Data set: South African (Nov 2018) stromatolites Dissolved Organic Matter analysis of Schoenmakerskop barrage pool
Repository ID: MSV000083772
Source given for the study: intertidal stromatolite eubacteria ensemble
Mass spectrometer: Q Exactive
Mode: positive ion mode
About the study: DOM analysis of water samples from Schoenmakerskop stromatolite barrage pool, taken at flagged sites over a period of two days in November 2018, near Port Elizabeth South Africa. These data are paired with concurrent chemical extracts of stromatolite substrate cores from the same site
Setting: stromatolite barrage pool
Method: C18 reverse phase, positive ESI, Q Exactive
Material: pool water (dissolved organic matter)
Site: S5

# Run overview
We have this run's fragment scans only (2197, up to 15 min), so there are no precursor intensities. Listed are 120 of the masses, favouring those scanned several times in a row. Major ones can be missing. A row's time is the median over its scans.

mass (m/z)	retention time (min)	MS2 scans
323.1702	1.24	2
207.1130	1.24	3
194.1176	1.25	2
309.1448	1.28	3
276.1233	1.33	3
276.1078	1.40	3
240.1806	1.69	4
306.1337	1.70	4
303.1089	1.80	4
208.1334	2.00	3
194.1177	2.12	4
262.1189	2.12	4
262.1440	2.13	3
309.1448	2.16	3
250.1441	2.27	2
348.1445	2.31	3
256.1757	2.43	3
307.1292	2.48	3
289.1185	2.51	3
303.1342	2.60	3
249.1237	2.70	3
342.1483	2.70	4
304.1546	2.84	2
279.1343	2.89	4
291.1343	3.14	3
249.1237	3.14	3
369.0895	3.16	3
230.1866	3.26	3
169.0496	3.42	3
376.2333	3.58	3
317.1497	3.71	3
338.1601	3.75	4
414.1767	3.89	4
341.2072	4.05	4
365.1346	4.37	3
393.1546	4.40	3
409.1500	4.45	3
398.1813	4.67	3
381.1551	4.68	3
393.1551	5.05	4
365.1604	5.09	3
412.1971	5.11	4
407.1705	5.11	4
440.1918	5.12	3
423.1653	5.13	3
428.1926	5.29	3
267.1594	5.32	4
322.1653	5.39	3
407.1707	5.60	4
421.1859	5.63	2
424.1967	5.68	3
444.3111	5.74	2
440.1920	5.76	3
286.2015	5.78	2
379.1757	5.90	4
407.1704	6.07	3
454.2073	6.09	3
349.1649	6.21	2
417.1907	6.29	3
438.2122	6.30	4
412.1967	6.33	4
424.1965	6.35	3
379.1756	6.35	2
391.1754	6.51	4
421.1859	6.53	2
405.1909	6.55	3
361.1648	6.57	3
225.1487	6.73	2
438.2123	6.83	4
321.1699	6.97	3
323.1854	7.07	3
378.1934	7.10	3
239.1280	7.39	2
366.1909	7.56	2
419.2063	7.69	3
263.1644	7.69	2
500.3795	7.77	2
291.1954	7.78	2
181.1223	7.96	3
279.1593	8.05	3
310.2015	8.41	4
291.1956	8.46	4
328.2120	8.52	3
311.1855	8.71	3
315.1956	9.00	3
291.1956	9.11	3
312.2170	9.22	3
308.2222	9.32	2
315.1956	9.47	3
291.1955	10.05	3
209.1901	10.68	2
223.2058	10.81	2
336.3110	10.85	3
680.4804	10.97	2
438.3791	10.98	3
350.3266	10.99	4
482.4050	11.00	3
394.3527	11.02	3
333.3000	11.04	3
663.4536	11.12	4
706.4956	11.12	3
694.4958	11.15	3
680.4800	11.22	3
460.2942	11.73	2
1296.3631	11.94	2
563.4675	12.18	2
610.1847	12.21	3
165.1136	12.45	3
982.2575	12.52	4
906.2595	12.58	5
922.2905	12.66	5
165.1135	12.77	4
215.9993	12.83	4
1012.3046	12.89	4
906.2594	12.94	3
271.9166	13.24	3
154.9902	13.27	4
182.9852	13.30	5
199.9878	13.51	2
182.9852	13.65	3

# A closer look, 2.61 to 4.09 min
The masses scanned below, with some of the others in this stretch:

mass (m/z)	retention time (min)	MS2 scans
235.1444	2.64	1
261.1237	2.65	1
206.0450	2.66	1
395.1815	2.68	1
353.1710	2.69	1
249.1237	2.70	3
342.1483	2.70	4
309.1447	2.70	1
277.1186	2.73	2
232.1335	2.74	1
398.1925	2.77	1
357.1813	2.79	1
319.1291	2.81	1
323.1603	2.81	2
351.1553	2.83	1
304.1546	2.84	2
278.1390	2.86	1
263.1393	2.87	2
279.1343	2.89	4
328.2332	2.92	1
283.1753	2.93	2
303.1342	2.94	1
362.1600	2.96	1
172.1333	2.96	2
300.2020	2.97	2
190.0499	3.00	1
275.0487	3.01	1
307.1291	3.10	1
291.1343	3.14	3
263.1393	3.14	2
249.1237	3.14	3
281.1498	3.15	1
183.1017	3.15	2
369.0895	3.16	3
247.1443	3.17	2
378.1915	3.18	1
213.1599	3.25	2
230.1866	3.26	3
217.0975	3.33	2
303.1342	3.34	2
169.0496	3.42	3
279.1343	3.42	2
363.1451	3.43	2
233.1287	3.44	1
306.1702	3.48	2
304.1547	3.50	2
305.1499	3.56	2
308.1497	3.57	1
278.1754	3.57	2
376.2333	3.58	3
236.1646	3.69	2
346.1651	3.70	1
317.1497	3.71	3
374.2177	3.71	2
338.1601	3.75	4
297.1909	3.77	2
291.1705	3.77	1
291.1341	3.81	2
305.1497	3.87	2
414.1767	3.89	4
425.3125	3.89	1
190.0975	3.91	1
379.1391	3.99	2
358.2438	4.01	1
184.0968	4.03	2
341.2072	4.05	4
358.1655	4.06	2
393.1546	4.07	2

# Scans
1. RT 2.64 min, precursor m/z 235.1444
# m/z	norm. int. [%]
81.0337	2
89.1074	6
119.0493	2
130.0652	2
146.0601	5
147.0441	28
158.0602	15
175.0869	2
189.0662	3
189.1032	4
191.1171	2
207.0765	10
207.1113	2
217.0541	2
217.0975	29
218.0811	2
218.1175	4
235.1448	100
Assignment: Ion C13H19N2O2+, likely [M+H]+ of C13H18N2O2; structure open. Confidence 0.94.
Fragment ions:
235.1448 C13H19N2O2+ precursor
218.1175 C13H16NO2+ (NH3 lost)
191.1171 C11H15N2O+ (C2H4O lost)
175.0869 C10H11N2O+ (C3H8O lost)
158.0602 C10H8NO+
147.0441 C9H7O2+ (C4H12N2 lost)
146.0601 C9H8NO+ (C4H11NO lost)
130.0652 C9H8N+
119.0493 C8H7O+
89.1074 C4H13N2+
81.0337 C5H5O+

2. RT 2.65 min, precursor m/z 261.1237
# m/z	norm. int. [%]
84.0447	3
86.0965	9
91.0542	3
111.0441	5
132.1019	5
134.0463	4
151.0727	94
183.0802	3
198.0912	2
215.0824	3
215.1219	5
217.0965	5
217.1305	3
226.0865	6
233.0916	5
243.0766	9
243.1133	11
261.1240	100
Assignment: Composition C14H17N2O3+; not identified further. A better scan would help confirm this.

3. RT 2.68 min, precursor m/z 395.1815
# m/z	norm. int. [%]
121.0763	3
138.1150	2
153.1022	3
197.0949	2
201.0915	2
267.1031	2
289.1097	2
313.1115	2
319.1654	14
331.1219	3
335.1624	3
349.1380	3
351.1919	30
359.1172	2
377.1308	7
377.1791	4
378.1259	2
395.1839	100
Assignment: Ranked ion formulas (unconfirmed): C19H27N2O7+, score 0.78. The first would be C19H26N2O7 as [M+H]+. If C19H27N2O7+: fragments: 351.1919 C18H27N2O5+, 319.1654 C17H23N2O4+, 201.0915 C13H13O2+, 153.1022 C8H13N2O+, 121.0763 C7H9N2+. Mass differences fit CO2 to 351.1919.

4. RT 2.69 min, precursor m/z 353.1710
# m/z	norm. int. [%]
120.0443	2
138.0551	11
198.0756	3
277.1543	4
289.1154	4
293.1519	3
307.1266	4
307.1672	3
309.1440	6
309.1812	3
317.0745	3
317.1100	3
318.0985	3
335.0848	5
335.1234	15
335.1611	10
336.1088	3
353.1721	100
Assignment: Mass differences fit H2O to 335.1611, CO2 to 309.1812. Small ions: 138.0551 C7H8NO2+.

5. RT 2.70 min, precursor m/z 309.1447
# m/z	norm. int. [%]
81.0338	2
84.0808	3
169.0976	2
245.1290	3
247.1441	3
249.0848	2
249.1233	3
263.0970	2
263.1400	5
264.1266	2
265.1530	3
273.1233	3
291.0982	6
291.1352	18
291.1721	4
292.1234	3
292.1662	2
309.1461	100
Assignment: Composition C15H21N2O5+; not identified further. A better scan would help confirm this.

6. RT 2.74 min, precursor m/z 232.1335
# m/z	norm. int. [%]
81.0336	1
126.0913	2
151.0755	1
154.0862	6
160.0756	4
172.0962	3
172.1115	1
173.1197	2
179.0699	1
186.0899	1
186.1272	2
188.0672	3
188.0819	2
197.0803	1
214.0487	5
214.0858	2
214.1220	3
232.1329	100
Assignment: Composition C14H18NO2+; not identified further. Confidence 0.95.
Fragment ions:
232.1329 C14H18NO2+ precursor
214.1220 C14H16NO+ (H2O lost)
186.1272 C13H16N+ (CH2O2 lost)
173.1197 C12H15N+•
172.1115 C12H14N+ (C2H4O2 lost)
160.0756 C10H10NO+ (C4H8O lost)
154.0862 C8H12NO2+ (C6H6 lost)
151.0755 C9H11O2+ (C5H7N lost)
126.0913 C7H12NO+
81.0336 C5H5O+

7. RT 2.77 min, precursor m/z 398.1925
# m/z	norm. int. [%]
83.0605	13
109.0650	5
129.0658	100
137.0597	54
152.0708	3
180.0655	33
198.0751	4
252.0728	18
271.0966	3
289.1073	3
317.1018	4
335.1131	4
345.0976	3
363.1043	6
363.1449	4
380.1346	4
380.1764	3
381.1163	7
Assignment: Ranked ion formulas (unconfirmed): C18H28N3O7+, score 0.32. Small ions: 137.0597 C8H9O2+, 129.0658 C5H9N2O2+, 83.0605 C4H7N2+.

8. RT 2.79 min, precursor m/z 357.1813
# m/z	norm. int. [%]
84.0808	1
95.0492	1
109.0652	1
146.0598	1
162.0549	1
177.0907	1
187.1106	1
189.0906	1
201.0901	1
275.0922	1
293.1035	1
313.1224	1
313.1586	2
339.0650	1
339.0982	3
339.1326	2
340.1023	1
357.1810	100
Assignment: Small ions: 109.0652 C7H9O+, 95.0492 C6H7O+, 84.0808 C5H10N+.

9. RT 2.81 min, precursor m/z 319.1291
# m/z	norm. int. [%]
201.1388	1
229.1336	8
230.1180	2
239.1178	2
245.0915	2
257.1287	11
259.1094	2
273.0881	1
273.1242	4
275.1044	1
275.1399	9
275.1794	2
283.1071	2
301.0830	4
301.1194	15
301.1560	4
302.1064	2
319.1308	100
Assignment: Mass differences fit H2O to 301.1194, 2 H2O to 283.1071, CO2 to 275.1399, CH2O2 to 273.1242.

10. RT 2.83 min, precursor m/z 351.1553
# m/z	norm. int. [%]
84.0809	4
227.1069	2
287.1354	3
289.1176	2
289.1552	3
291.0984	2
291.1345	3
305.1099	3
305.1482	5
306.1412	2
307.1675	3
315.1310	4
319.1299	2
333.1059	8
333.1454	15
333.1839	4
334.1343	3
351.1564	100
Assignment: Tentative composition C17H23N2O6+. A better scan would help confirm this.

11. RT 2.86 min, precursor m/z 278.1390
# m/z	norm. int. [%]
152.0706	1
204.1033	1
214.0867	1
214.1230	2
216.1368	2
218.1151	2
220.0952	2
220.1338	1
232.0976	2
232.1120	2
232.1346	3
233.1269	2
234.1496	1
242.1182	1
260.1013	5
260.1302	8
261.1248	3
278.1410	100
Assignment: Mass differences fit 2 H2O to 242.1182, CO2 to 234.1496, C2H6O to 232.0976, CH2O2 + H2O to 214.1230. Small ions: 152.0706 C8H10NO2+.

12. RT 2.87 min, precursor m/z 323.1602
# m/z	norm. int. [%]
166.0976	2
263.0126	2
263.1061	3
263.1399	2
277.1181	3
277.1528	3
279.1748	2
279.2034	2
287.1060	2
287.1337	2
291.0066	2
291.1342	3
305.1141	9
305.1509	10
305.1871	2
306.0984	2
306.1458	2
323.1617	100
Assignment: Tentative composition C16H23N2O5+. A better scan would help confirm this.

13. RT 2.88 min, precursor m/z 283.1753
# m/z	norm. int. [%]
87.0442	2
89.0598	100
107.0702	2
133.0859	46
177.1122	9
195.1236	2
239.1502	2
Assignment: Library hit: Hexaethylene glycol; C12H26O7; [M+H]+; OCCOCCOCCOCCOCCOCCO. Belongs to Organic oxygen compounds > Organooxygen compounds.
Fragment ions:
177.1122 C8H17O4+ from *CCOCCOCCOCCO
89.0598 C4H9O2+ from *CCOCCO
87.0442 C4H7O2+

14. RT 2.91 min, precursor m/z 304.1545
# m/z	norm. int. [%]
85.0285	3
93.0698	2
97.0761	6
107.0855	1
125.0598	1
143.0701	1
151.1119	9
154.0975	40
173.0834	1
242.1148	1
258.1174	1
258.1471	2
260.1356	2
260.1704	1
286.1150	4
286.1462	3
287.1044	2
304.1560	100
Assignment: Small ions: 154.0975 C7H12N3O+, 151.1119 C10H15O+, 97.0761 C5H9N2+, 85.0285 C4H5O2+.

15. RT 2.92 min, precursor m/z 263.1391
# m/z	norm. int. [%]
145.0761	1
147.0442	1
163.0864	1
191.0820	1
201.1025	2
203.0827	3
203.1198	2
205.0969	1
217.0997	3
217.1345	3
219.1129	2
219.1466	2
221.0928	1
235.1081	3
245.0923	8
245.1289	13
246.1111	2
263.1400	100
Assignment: Composition C14H19N2O3+; not identified further.

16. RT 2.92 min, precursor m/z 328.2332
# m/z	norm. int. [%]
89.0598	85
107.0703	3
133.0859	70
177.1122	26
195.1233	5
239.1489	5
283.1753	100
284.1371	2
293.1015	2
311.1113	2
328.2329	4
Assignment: Tentatively CCOCCOCCOCCOCCOCCOCCO (C14H30O7, [M+NH4]+). Confidence 0.63. Class: Organooxygen compounds.
Structure candidates for C14H30O7 [M+NH4]+, most likely first:
CCOCCOCCOCCOCCOCCOCCO: 0.63
something else: 0.37
Fragment ions:
328.2329 C14H34NO7+ precursor
283.1753 C12H27O7+ (C2H7N lost)
239.1489 C10H23O6+ (C4H11NO lost)
195.1233 C8H19O5+
177.1122 C8H17O4+
89.0598 C4H9O2+

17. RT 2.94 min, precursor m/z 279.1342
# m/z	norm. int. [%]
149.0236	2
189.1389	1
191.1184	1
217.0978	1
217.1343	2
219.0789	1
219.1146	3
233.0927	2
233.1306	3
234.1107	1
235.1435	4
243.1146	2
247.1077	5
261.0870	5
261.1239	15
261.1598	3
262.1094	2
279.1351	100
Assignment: Ion C14H19N2O4+, likely [M+H]+ of C14H18N2O4; structure open. Confidence 0.73.
Fragment ions:
279.1351 C14H19N2O4+ precursor
261.1239 C14H17N2O3+ (H2O lost)
247.1077 C13H15N2O3+ (CH4O lost)
235.1435 C13H19N2O2+ (CO2 lost)
233.0927 C12H13N2O3+ (C2H6O lost)
217.1343 C13H17N2O+ (CH2O3 lost)
217.0978 C12H13N2O2+ (C2H6O2 lost)
191.1184 C11H15N2O+ (C3H4O3 lost)
189.1389 C12H17N2+ (C2H2O4 lost)
149.0236 C8H5O3+

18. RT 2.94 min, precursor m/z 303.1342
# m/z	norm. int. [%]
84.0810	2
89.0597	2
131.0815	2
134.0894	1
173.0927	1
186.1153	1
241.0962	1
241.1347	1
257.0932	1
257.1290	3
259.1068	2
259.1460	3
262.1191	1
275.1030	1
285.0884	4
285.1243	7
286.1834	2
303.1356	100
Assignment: Composition C16H19N2O4+; not identified further. Confidence 0.95.
Fragment ions:
303.1356 C16H19N2O4+ precursor
275.1030 C14H15N2O4+ (C2H4 lost)
262.1191 C15H18O4+•
259.1068 C14H15N2O3+ (C2H4O lost)
257.1290 C15H17N2O2+ (CH2O2 lost)
241.0962 C14H13N2O2+ (C2H6O2 lost)
186.1153 C12H14N2+•
173.0927 C7H13N2O3+
131.0815 C5H11N2O2+
84.0810 C5H10N+

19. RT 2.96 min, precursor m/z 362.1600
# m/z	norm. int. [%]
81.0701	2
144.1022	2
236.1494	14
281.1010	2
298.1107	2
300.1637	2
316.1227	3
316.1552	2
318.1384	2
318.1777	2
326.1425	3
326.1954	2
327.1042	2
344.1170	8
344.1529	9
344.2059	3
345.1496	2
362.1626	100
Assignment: Mass differences fit CH2O2 to 316.1552. Small ions: 144.1022 C7H14NO2+, 81.0701 C6H9+.

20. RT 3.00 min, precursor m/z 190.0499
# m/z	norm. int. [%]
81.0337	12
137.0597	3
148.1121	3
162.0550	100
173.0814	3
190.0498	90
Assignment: Likely Kynurenic acid, O=C(O)c1cc(=O)c2ccccc2[nH]1 (C10H7NO3, [M+H]+). Confidence 0.76.
Structure candidates for C10H7NO3 [M+H]+, most likely first:
Kynurenic acid, O=C(O)c1cc(=O)c2ccccc2[nH]1: 0.76
something else: 0.24
Fragment ions:
190.0498 C10H8NO3+ precursor
162.0550 C9H8NO2+ (CO lost)
81.0337 C5H5O+

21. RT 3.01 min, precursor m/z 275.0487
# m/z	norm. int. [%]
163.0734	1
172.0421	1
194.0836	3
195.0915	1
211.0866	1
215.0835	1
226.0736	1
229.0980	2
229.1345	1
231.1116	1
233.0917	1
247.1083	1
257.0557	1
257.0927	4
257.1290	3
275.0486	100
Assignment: Composition C13H11N2O3S+; not identified further.

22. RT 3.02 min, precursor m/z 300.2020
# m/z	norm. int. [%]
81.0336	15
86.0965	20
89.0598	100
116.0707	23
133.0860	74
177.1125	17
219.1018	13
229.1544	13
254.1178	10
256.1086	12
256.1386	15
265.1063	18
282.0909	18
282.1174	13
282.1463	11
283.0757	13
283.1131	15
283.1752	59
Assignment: Comes out with scan 13, and the two masses fit one molecule, C12H26O7, as [M+H]+ there and [M+NH4]+ here. So this ion is probably C12H30NO7+.
Fragment ions:
283.1752 C12H27O7+ (NH3 lost)
256.1386 C9H22NO7+ (C3H8 lost)
89.0598 C4H9O2+
81.0336 C5H5O+

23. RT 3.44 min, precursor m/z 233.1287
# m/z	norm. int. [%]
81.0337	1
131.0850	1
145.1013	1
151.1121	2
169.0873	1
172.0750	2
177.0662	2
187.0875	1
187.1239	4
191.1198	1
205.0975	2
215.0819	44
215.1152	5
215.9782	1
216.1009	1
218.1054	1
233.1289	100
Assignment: Tentative composition C13H17N2O2+.

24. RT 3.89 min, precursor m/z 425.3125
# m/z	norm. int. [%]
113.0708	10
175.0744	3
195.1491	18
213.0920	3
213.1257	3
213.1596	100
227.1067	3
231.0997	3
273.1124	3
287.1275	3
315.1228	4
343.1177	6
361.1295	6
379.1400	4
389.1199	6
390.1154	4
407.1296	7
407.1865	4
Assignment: Tentative composition C22H41N4O4+. Confidence 0.82.
Fragment ions:
213.1596 C11H21N2O2+
195.1491 C11H19N2O+
113.0708 C5H9N2O+

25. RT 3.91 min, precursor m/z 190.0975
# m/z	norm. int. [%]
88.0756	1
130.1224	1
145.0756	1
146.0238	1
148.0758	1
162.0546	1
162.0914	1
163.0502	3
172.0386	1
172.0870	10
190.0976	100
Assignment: Composition C10H12N3O+; not identified further. Confidence 0.94.
Fragment ions:
190.0976 C10H12N3O+ precursor
172.0870 C10H10N3+ (H2O lost)
148.0758 C9H10NO+ (CH2N2 lost)
145.0756 C9H9N2+ (CH3NO lost)

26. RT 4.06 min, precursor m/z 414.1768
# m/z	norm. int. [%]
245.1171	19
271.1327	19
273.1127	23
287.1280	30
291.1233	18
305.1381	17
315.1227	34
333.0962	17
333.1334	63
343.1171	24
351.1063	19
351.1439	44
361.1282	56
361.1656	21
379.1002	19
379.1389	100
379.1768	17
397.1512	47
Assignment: Ion C19H28NO9+, likely [M+NH4]+ of C19H24O9; structure open. Confidence 0.95.
Fragment ions:
379.1389 C19H23O8+ (H2O + NH3 lost)
361.1282 C19H21O7+ (2 H2O + NH3 lost)
351.1439 C18H23O7+ (CH5NO2 lost)
351.1063 C17H19O8+
343.1171 C19H19O6+
333.1334 C18H21O6+
333.0962 C17H17O7+
315.1227 C18H19O5+
305.1381 C17H21O5+
291.1233 C16H19O5+
287.1280 C17H19O4+
273.1127 C16H17O4+
271.1327 C17H19O3+
245.1171 C15H17O3+

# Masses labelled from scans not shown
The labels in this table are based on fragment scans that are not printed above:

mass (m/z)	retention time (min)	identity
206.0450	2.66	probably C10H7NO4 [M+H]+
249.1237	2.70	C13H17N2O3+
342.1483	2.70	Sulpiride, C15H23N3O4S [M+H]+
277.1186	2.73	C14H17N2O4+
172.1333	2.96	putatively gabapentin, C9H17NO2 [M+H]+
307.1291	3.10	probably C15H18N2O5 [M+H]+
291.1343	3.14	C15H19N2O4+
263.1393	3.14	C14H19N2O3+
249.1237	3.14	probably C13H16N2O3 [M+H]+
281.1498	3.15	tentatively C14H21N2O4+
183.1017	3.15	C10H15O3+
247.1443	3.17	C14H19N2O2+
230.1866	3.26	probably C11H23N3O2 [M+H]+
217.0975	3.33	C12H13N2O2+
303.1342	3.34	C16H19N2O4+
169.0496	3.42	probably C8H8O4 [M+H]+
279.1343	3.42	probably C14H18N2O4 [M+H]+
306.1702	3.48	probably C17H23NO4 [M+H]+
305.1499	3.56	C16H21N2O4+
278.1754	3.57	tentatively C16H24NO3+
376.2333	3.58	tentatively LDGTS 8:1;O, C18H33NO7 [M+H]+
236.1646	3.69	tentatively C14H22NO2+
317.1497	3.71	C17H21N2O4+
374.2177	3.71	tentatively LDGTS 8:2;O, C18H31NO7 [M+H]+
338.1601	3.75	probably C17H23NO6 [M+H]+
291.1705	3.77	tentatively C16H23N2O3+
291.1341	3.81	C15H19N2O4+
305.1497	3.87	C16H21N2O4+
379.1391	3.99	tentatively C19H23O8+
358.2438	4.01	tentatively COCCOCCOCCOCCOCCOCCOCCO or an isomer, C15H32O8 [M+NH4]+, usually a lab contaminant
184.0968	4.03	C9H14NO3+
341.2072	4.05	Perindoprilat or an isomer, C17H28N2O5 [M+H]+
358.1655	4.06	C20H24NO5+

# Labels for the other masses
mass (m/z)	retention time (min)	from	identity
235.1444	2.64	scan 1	probably C13H18N2O2 [M+H]+
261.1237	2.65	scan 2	probably C14H17N2O3+
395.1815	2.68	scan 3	not assigned
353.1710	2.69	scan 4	not assigned
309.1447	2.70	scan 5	probably C15H21N2O5+
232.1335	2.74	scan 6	C14H18NO2+
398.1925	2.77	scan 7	not assigned
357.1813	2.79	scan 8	not assigned
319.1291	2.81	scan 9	not assigned
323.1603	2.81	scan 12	tentatively C16H23N2O5+
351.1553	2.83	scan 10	tentatively C17H23N2O6+
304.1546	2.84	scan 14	not assigned
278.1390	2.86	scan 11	not assigned
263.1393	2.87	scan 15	probably C14H19N2O3+
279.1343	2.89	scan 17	probably C14H18N2O4 [M+H]+
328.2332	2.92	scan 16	tentatively CCOCCOCCOCCOCCOCCOCCO, C14H30O7 [M+NH4]+, usually a lab contaminant
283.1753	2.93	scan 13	putatively Hexaethylene glycol, C12H26O7 [M+H]+, usually a lab contaminant
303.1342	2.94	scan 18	C16H19N2O4+
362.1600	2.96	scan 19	not assigned
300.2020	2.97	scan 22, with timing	probably [M+NH4]+ of the molecule that gives 283.1753 (putatively Hexaethylene glycol), usually a lab contaminant
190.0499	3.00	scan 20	likely Kynurenic acid, C10H7NO3 [M+H]+
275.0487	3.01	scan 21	probably C13H11N2O3S+
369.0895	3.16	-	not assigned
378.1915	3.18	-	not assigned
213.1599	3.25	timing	probably [M+H-NH3]+ of the molecule that gives 230.1866 (C11H23N3O2)
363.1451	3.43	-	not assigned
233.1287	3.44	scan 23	tentatively C13H17N2O2+
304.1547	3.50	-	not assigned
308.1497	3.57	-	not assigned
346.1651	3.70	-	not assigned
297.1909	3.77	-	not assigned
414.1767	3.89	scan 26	probably C19H24O9 [M+NH4]+
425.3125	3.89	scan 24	tentatively C22H41N4O4+
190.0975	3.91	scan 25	C10H12N3O+
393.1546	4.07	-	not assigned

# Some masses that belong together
- At 2.93 min, 2 masses probably come from one molecule, putatively Hexaethylene glycol (C12H26O7), usually a lab contaminant: 283.1753 [M+H]+ and 300.2020 [M+NH4]+.
- At 3.26 min, 2 masses probably come from one molecule, C11H23N3O2: 230.1866 [M+H]+ and 213.1599 [M+H-NH3]+.